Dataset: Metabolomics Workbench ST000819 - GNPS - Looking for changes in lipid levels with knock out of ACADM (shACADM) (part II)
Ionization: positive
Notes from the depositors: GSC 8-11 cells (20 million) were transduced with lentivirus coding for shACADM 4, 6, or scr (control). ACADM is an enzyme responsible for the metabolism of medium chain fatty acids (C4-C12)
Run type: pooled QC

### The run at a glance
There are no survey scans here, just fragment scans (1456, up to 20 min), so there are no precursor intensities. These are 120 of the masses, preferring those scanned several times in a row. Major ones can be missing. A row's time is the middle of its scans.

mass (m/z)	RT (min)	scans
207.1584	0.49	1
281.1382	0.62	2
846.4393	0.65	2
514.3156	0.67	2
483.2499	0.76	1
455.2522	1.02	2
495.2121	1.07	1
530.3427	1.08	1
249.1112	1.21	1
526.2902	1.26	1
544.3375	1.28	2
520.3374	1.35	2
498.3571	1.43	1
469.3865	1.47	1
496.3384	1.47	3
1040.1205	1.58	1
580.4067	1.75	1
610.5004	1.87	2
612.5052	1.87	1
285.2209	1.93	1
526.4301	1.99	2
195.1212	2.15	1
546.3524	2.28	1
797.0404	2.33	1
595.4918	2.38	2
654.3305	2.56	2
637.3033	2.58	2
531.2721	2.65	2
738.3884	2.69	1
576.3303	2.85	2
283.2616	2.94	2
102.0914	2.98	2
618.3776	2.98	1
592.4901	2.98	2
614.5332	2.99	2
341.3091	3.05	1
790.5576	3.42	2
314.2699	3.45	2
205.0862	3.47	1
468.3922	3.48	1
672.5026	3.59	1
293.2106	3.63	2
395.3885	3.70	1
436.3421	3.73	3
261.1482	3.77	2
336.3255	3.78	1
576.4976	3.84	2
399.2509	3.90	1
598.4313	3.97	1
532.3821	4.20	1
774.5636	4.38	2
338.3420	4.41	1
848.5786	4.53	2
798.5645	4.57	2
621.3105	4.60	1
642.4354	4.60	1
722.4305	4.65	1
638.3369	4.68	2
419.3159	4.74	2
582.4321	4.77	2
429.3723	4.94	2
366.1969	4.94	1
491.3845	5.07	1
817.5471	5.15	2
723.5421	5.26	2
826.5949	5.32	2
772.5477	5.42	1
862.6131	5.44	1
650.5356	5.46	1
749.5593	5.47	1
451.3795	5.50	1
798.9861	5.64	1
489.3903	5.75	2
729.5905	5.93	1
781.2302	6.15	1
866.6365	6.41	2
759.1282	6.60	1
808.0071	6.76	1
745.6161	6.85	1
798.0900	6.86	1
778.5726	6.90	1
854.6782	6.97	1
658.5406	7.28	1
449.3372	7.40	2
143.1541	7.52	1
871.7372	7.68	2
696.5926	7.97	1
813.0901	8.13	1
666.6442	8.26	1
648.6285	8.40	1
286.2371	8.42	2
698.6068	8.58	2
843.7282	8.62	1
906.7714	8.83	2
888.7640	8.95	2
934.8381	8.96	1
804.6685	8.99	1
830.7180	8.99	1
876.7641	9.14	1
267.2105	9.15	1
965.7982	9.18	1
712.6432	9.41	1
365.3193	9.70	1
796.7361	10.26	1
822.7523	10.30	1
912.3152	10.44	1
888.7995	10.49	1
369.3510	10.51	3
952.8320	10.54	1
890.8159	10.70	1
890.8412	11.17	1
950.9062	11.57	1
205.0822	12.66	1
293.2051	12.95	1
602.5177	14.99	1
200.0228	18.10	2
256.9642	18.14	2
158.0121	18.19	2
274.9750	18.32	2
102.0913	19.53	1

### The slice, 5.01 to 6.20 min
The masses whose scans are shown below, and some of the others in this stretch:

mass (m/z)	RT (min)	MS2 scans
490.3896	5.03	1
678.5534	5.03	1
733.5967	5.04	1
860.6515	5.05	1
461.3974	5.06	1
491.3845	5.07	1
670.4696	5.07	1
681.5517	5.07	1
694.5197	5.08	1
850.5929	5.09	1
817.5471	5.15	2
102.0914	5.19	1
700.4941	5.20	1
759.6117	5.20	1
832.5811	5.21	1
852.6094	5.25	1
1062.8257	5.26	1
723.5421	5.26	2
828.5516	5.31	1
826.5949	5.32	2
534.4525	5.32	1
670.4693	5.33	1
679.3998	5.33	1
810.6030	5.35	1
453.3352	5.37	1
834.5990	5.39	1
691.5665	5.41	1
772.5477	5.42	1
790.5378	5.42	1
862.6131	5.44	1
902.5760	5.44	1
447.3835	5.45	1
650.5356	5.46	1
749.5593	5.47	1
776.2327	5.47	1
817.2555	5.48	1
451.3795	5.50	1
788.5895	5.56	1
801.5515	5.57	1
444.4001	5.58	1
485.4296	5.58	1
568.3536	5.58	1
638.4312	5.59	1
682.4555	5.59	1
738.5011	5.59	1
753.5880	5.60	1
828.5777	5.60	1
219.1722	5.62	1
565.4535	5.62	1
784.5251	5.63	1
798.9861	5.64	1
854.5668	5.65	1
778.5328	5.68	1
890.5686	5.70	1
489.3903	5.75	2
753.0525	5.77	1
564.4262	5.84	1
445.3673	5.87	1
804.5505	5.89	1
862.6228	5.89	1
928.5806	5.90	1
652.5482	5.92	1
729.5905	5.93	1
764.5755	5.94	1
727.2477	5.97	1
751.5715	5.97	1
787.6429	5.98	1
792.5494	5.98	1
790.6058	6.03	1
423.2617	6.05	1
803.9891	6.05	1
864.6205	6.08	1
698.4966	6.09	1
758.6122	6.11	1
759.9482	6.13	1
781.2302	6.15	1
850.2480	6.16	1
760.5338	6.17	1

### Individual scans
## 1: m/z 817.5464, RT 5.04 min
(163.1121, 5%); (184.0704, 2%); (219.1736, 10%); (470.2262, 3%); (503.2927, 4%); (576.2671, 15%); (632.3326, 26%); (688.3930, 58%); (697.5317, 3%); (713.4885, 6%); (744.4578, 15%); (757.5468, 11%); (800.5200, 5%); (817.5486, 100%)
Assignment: Best ion formula, uncertain: C48H73N4O7+. A better scan would help confirm this. (p = 0.67).
Annotated peaks: m/z 817.5486 precursor; m/z 800.5200 C48H70N3O7+ loss of NH3; m/z 744.4578 C44H62N3O7+ loss of C4H11N; m/z 697.5317 C46H69N2O3+; m/z 688.3930 C40H54N3O7+; m/z 632.3326 C36H46N3O7+; m/z 503.2927 C31H39N2O4+; m/z 470.2262 C25H32N3O6+; m/z 219.1736 C15H23O+; m/z 163.1121 C11H15O+

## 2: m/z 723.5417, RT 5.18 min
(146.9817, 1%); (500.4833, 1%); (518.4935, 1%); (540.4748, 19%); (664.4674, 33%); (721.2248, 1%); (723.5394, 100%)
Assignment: A weak lead: SM 34:2;O2, C39H77N2O6P, [M+Na]+. (p = 0.55).
Annotated peaks: m/z 723.5394 precursor; m/z 664.4674 C36H68NNaO6P+ loss of C3H9N

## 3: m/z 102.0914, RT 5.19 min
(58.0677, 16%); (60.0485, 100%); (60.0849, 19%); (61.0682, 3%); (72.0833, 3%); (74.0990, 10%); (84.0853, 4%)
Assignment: Best ion formula, uncertain: C5H12NO+. Much of the strong signal is not assigned to this ion.

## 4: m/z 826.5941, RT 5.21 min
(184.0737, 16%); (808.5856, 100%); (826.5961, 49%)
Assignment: Ion C46H85NO9P+, likely [M+H]+ of C46H84NO9P; structure open. A better scan would help confirm this. (p = 0.79).
Annotated peaks: m/z 826.5961 precursor; m/z 808.5856 C46H83NO8P+ loss of H2O; m/z 184.0737 C5H15NO4P+

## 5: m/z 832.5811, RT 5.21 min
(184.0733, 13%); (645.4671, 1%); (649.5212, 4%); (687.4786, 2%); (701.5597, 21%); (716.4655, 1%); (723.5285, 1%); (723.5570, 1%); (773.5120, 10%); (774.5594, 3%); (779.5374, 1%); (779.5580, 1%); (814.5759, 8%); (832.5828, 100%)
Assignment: A weak lead: PC 38:4, C46H84NO8P, [M+Na]+. This ion alone may not settle the call. (p = 0.62).
Annotated peaks: m/z 832.5828 precursor; m/z 814.5759 C46H82NNaO7P+ loss of H2O; m/z 774.5594 C46H79O7P+•; m/z 773.5120 C43H75NaO8P+ loss of C3H9N

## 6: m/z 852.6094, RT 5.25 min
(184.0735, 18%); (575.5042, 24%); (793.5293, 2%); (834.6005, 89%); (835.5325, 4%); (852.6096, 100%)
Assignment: A weak lead: PC 40:5;O, C48H86NO9P, [M+H]+. A better scan would help confirm this. (p = 0.65).
Annotated peaks: m/z 852.6096 precursor; m/z 834.6005 C48H85NO8P+ loss of H2O; m/z 575.5042 C37H67O4+; m/z 184.0735 C5H15NO4P+

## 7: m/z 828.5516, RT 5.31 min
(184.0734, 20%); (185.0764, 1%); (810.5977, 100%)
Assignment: Best ion formula, uncertain: C48H79NO8P+.

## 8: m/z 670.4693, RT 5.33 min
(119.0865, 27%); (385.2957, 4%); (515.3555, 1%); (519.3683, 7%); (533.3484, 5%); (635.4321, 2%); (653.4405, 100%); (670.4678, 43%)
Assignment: Best ion formula, uncertain: C40H64NO7+. A better scan would help confirm this. (p = 0.81).
Annotated peaks: m/z 670.4678 precursor; m/z 653.4405 C40H61O7+ loss of NH3; m/z 533.3484 C31H49O7+; m/z 519.3683 C31H51O6+; m/z 385.2957 C22H41O5+; m/z 119.0865 C9H11+
Possible structures for C40H60O7 [M+NH4]+ (probability): CCCCCCCCCCCCCCCCCC(=O)OCC(O)C1OC(c2ccc(C)cc2)OC2COC(c3ccc(C)cc3)OC21 0.27; none of these 0.73

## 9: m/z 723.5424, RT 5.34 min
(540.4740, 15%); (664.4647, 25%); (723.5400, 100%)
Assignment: Ion C39H77N2NaO6P+, likely [M+Na]+ of C39H77N2O6P; structure open. (p = 0.97).
Annotated peaks: m/z 723.5400 precursor; m/z 664.4647 C36H68NNaO6P+ loss of C3H9N; m/z 540.4740 C34H63NNaO2+

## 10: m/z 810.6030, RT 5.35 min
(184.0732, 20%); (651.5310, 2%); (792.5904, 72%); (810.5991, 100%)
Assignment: Likely the lipid PC 38:4 (C46H84NO8P, [M+H]+). A better scan would help confirm this. (p = 0.74).
Annotated peaks: m/z 810.5991 precursor; m/z 792.5904 C46H83NO7P+ loss of H2O; m/z 184.0732 C5H15NO4P+

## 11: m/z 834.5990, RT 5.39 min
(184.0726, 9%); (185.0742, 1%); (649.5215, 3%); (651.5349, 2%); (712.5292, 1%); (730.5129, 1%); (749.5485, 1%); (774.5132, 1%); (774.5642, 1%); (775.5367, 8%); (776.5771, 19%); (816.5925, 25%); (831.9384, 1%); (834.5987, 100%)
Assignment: A weak lead: PC 40:6, C48H84NO8P, [M+H]+. (p = 0.65).
Annotated peaks: m/z 834.5987 precursor; m/z 816.5925 C48H83NO7P+ loss of H2O; m/z 776.5771 C46H81O7P+•; m/z 649.5215 C43H69O4+; m/z 184.0726 C5H15NO4P+

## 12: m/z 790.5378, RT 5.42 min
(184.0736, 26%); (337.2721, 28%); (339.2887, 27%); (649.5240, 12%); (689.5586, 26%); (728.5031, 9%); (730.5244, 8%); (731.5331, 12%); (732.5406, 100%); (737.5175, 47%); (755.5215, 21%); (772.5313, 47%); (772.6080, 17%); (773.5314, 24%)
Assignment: Precursor loses H2O to 772.5313, C2H8NO4P to 649.5240.

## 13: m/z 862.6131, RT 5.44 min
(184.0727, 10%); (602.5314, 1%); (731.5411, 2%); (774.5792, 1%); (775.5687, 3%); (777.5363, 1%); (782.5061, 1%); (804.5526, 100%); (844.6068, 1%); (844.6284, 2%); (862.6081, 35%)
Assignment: A weak lead: Hex2Cer 34:2;O2, C46H85NO13, [M+H]+. The selected precursor is its M+2 isotope peak. (p = 0.60)

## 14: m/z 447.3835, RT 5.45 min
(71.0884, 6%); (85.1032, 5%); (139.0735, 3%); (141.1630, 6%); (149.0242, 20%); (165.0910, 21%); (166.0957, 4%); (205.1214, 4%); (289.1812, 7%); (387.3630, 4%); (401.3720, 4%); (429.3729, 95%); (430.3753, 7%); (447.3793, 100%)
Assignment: Precursor loses H2O to 429.3729. Candidate ion formulas, none certain: C29H51O3+, score 0.93. Top candidate: [M+H]+ of C29H50O3. If C29H51O3+: fragments: 429.3729 C29H49O2+, 205.1214 C13H17O2+, 165.0910 C10H13O2+, 141.1630 C10H21+.

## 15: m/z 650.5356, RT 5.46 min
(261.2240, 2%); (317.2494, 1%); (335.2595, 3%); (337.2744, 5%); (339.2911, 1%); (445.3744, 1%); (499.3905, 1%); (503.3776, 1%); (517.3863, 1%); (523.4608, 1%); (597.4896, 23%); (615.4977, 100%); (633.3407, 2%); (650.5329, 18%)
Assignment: Ion C39H72NO6+, likely [M+NH4]+ of C39H68O6; structure open. (p = 0.89). Likely class: Glycerolipids.
Annotated peaks: m/z 650.5329 precursor; m/z 615.4977 C39H67O5+ loss of H2O + NH3; m/z 597.4896 C39H65O4+ loss of 2 H2O + NH3; m/z 337.2744 C21H37O3+

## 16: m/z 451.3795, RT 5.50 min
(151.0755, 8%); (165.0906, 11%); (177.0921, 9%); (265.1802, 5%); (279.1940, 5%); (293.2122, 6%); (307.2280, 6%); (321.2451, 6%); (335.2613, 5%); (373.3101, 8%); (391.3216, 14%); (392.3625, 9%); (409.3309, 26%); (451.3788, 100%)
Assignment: Candidate ion formulas, none certain: C28H51O4+, score 0.20.

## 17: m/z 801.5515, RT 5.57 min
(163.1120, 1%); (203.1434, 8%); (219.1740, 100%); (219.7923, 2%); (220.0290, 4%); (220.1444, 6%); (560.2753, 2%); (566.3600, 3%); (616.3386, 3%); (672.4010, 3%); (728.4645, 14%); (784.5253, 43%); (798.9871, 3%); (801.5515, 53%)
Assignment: Tentatively Irganox 3114, CC(C)(C)c1cc(Cn2c(=O)n(Cc3cc(C(C)(C)C)c(O)c(C(C)(C)C)c3)c(=O)n(Cc3cc(C(C)(C)C)c(O)c(C(C)(C)C)c3)c2=O)cc(C(C)(C)C)c1O (C48H69N3O6, [M+NH4]+). (p = 0.66).
Annotated peaks: m/z 801.5515 precursor; m/z 784.5253 C48H70N3O6+ loss of NH3; m/z 728.4645 C44H62N3O6+ loss of C4H11N; m/z 220.1444 C12H18N3O+; m/z 219.1740 C15H23O+; m/z 203.1434 C14H19O+
Possible structures for C48H69N3O6 [M+NH4]+ (probability): Irganox 3114, CC(C)(C)c1cc(Cn2c(=O)n(Cc3cc(C(C)(C)C)c(O)c(C(C)(C)C)c3)c(=O)n(Cc3cc(C(C)(C)C)c(O)c(C(C)(C)C)c3)c2=O)cc(C(C)(C)C)c1O 0.66; none of these 0.34

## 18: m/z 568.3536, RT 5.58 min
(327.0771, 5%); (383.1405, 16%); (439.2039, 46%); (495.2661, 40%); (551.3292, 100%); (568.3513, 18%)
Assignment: Ion C34H51NO4P+, likely [M+NH4]+ of C34H47O4P; structure open. (p = 0.90).
Annotated peaks: m/z 568.3513 precursor; m/z 551.3292 C34H48O4P+ loss of NH3; m/z 495.2661 C30H40O4P+ loss of C4H11N; m/z 439.2039 C26H32O4P+; m/z 383.1405 C22H24O4P+; m/z 327.0771 C18H16O4P+
Possible structures for C34H47O4P [M+NH4]+ (probability): bis(2,4-ditert-butylphenyl) phenyl phosphate, CC(C)(C)c1ccc(OP(=O)(Oc2ccccc2)Oc2ccc(C(C)(C)C)cc2C(C)(C)C)c(C(C)(C)C)c1 0.22; CC(C)(C)c1ccc(OP(=O)(Oc2ccc(C(C)(C)C)cc2)Oc2ccc(C(C)(C)C)cc2C(C)(C)C)cc1 (in silico) 0.12; none of these 0.66

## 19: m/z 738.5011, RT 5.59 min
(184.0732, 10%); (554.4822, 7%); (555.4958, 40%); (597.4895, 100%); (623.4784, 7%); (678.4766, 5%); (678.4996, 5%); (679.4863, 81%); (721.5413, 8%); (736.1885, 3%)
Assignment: Best ion formula, uncertain: C41H73NO8P+. (p = 0.57).
Annotated peaks: m/z 623.4784 C37H68O5P+; m/z 597.4895 C39H65O4+; m/z 555.4958 C34H67O5+; m/z 184.0732 C5H15NO4P+

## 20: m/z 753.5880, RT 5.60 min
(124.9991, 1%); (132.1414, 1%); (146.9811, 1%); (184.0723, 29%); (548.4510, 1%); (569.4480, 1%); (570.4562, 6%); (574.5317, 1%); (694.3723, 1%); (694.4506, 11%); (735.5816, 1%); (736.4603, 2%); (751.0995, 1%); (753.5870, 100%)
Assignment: Best ion formula, uncertain: C43H82N2O6P+.

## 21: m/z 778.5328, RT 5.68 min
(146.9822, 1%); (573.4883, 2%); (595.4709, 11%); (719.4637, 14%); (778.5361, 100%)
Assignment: Best ion formula, uncertain: C42H78NNaO8P+. (p = 0.51).
Annotated peaks: m/z 778.5361 precursor; m/z 719.4637 C39H69NaO8P+ loss of C3H9N; m/z 146.9822 C2H5NaO4P+

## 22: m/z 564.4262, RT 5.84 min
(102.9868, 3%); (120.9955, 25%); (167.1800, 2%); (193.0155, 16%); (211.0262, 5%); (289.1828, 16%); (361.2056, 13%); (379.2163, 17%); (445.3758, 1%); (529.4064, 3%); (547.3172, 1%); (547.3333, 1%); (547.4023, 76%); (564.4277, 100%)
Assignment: [M+NH4]+ of C30H58O6S; a weak lead is Propanoic acid, 3,3'-sulfonylbis-, didodecyl ester, CCCCCCCCCCCCOC(=O)CCS(=O)(=O)CCC(=O)OCCCCCCCCCCCC or something close to it. (p = 0.61).
Annotated peaks: m/z 564.4277 precursor; m/z 547.4023 C30H59O6S+ loss of NH3; m/z 379.2163 C18H35O6S+; m/z 289.1828 C15H29O3S+; m/z 120.9955 C3H5O3S+

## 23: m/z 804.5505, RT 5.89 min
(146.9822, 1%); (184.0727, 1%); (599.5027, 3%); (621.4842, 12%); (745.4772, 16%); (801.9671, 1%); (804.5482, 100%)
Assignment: Ion C44H80NNaO8P+, likely [M+Na]+ of C44H80NO8P; structure open. (p = 0.74).
Annotated peaks: m/z 804.5482 precursor; m/z 745.4772 C41H71NaO8P+ loss of C3H9N; m/z 146.9822 C2H5NaO4P+

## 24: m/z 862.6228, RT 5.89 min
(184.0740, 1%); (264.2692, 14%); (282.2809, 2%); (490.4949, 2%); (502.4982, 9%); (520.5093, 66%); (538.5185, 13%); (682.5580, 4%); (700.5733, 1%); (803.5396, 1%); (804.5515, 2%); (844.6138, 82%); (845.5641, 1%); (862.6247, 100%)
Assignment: A weak lead: Hex2Cer 34:1;O2, C46H87NO13, [M+H]+. (p = 0.67).
Annotated peaks: m/z 862.6247 precursor; m/z 844.6138 C46H86NO12+ loss of H2O; m/z 538.5185 C34H68NO3+; m/z 520.5093 C34H66NO2+; m/z 502.4982 C34H64NO+; m/z 264.2692 C18H34N+

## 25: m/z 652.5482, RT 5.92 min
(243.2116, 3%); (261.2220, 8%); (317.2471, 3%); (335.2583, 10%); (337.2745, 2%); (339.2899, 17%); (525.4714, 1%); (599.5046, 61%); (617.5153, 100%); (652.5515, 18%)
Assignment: Best ion formula, uncertain: C39H74NO6+.
Annotated peaks: m/z 652.5515 precursor; m/z 617.5153 C39H69O5+ loss of H2O + NH3; m/z 599.5046 C39H67O4+ loss of 2 H2O + NH3; m/z 339.2899 C21H39O3+; m/z 335.2583 C21H35O3+; m/z 261.2220 C18H29O+

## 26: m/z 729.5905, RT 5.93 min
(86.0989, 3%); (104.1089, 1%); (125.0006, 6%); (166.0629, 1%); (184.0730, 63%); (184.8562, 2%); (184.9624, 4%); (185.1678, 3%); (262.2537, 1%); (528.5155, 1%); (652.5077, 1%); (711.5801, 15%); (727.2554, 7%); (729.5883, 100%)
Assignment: Level 3: SM 36:2;O2 | C41H81N2O6P | [M+H]+.
Annotated peaks: m/z 729.5883 precursor; m/z 711.5801 C41H80N2O5P+ loss of H2O; m/z 184.0730 C5H15NO4P+; m/z 125.0006 C2H6O4P+

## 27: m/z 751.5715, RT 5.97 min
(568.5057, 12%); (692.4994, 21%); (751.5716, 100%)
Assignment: Elutes with scan 26, and together they fit one molecule, C41H81N2O6P, as [M+H]+ there and [M+Na]+ here. [M+Na]+ of SM 36:2;O2, C41H81N2O6P. (p = 0.96).
Annotated peaks: m/z 751.5716 precursor; m/z 692.4994 C38H72NNaO6P+ loss of C3H9N; m/z 568.5057 C36H67NNaO2+

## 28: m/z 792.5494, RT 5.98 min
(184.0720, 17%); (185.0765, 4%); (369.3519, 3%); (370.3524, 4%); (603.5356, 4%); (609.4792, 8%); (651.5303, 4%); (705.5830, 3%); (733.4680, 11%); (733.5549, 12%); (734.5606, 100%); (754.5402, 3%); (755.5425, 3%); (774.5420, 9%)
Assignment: Best ion formula, uncertain: C45H79NO8P+.

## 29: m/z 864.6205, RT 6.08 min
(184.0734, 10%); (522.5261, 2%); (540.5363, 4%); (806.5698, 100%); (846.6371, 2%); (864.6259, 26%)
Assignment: Best ion formula, uncertain: C46H88NO13+. The selected precursor is its M+2 isotope peak.

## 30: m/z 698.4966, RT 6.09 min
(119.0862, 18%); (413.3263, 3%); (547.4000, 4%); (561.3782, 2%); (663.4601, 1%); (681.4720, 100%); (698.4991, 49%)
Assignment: Best ion formula, uncertain: C42H68NO7+. (p = 0.58).
Annotated peaks: m/z 698.4991 precursor; m/z 681.4720 C42H65O7+ loss of NH3; m/z 119.0862 C9H11+
Possible structures for C42H64O7 [M+NH4]+ (probability): CCCCCCCCCCCCCCCCCC(=O)OCC(O)C1OC(c2ccc(C)c(C)c2)OC2COC(c3ccc(C)c(C)c3)OC21 0.14; none of these 0.86

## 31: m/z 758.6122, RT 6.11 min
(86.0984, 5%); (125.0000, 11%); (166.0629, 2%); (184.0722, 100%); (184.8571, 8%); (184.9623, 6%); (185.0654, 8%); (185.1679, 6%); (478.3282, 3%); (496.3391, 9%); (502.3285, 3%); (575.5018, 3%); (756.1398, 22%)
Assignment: Ion C42H85N3O6P+, likely [M+NH4]+ of C42H81N2O6P; structure open. (p = 0.81).
Annotated peaks: m/z 125.0000 C2H6O4P+

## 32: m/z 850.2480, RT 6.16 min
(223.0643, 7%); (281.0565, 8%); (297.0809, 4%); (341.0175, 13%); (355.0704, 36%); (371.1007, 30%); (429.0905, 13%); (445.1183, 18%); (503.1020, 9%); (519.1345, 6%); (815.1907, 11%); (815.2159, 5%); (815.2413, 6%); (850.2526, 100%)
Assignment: Reads as siloxane background ion. (p = 0.95)

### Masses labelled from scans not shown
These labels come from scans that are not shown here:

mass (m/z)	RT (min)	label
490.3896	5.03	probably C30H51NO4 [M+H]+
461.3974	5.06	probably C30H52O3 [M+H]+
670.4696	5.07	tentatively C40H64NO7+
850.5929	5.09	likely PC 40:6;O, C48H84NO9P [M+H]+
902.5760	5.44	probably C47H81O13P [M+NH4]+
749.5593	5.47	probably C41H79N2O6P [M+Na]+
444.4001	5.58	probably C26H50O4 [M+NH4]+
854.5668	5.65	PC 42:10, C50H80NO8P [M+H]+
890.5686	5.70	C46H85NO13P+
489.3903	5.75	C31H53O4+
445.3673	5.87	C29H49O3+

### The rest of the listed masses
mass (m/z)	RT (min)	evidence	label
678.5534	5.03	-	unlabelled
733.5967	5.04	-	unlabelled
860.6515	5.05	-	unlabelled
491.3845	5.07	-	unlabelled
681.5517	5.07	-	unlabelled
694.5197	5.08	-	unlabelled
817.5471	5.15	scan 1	tentatively C48H73N4O7+
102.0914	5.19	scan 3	tentatively C5H12NO+ (the spectrum may be mixed)
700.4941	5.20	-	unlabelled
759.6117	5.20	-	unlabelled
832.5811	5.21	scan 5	tentatively PC 38:4, C46H84NO8P [M+Na]+
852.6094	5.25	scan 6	tentatively PC 40:5;O, C48H86NO9P [M+H]+
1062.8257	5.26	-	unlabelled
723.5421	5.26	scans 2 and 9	tentatively SM 34:2;O2, C39H77N2O6P [M+Na]+
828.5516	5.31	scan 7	tentatively C48H79NO8P+
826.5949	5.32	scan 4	probably C46H84NO9P [M+H]+
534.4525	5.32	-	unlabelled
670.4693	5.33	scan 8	tentatively C40H64NO7+
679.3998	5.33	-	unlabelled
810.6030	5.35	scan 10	likely PC 38:4, C46H84NO8P [M+H]+
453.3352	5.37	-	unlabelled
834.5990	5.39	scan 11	tentatively PC 40:6, C48H84NO8P [M+H]+
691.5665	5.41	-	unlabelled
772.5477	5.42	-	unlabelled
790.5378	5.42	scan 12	unlabelled
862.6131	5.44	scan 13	perhaps an isotope peak of C46H86NO13+
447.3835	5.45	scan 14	unlabelled
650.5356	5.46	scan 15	probably C39H68O6 [M+NH4]+
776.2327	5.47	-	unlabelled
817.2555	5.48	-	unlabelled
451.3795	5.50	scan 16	unlabelled
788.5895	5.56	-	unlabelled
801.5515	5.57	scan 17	tentatively Irganox 3114, C48H69N3O6 [M+NH4]+, usually a lab contaminant
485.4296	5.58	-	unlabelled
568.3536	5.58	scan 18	probably C34H47O4P [M+NH4]+
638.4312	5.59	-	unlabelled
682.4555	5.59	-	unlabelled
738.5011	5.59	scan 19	tentatively C41H73NO8P+
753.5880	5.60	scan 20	tentatively C43H82N2O6P+
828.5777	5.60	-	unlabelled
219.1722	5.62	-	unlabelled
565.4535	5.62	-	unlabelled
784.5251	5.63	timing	probably [M+H]+ of the molecule that gives 801.5515 (tentatively Irganox 3114), usually a lab contaminant
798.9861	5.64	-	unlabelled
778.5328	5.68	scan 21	tentatively C42H78NNaO8P+
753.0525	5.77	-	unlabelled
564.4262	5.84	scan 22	tentatively Propanoic acid, 3,3'-sulfonylbis-, didodecyl ester or an isomer, C30H58O6S [M+NH4]+, usually a lab contaminant
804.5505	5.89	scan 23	probably C44H80NO8P [M+Na]+
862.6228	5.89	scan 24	tentatively Hex2Cer 34:1;O2, C46H87NO13 [M+H]+
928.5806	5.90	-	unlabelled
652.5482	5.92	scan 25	tentatively C39H74NO6+
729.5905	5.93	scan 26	SM 36:2;O2, C41H81N2O6P [M+H]+
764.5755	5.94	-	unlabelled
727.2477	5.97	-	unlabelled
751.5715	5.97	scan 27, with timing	probably [M+Na]+ of the molecule that gives 729.5905 (SM 36:2;O2)
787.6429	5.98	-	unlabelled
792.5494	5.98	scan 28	tentatively C45H79NO8P+
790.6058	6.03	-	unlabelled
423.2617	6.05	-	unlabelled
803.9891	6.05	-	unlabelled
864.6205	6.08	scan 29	perhaps an isotope peak of C46H88NO13+
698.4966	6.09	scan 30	tentatively C42H68NO7+
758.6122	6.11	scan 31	probably C42H81N2O6P [M+NH4]+
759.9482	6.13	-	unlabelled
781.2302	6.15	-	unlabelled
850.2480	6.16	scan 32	probably a siloxane background ion
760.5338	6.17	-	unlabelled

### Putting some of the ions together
- At 5.57 min, 2 masses probably come from one molecule, tentatively Irganox 3114 (C48H69N3O6), usually a lab contaminant: 801.5515 [M+NH4]+ and 784.5251 [M+H]+.
- At 5.93 min, 2 masses probably come from one molecule, SM 36:2;O2 (C41H81N2O6P): 729.5905 [M+H]+ and 751.5715 [M+Na]+.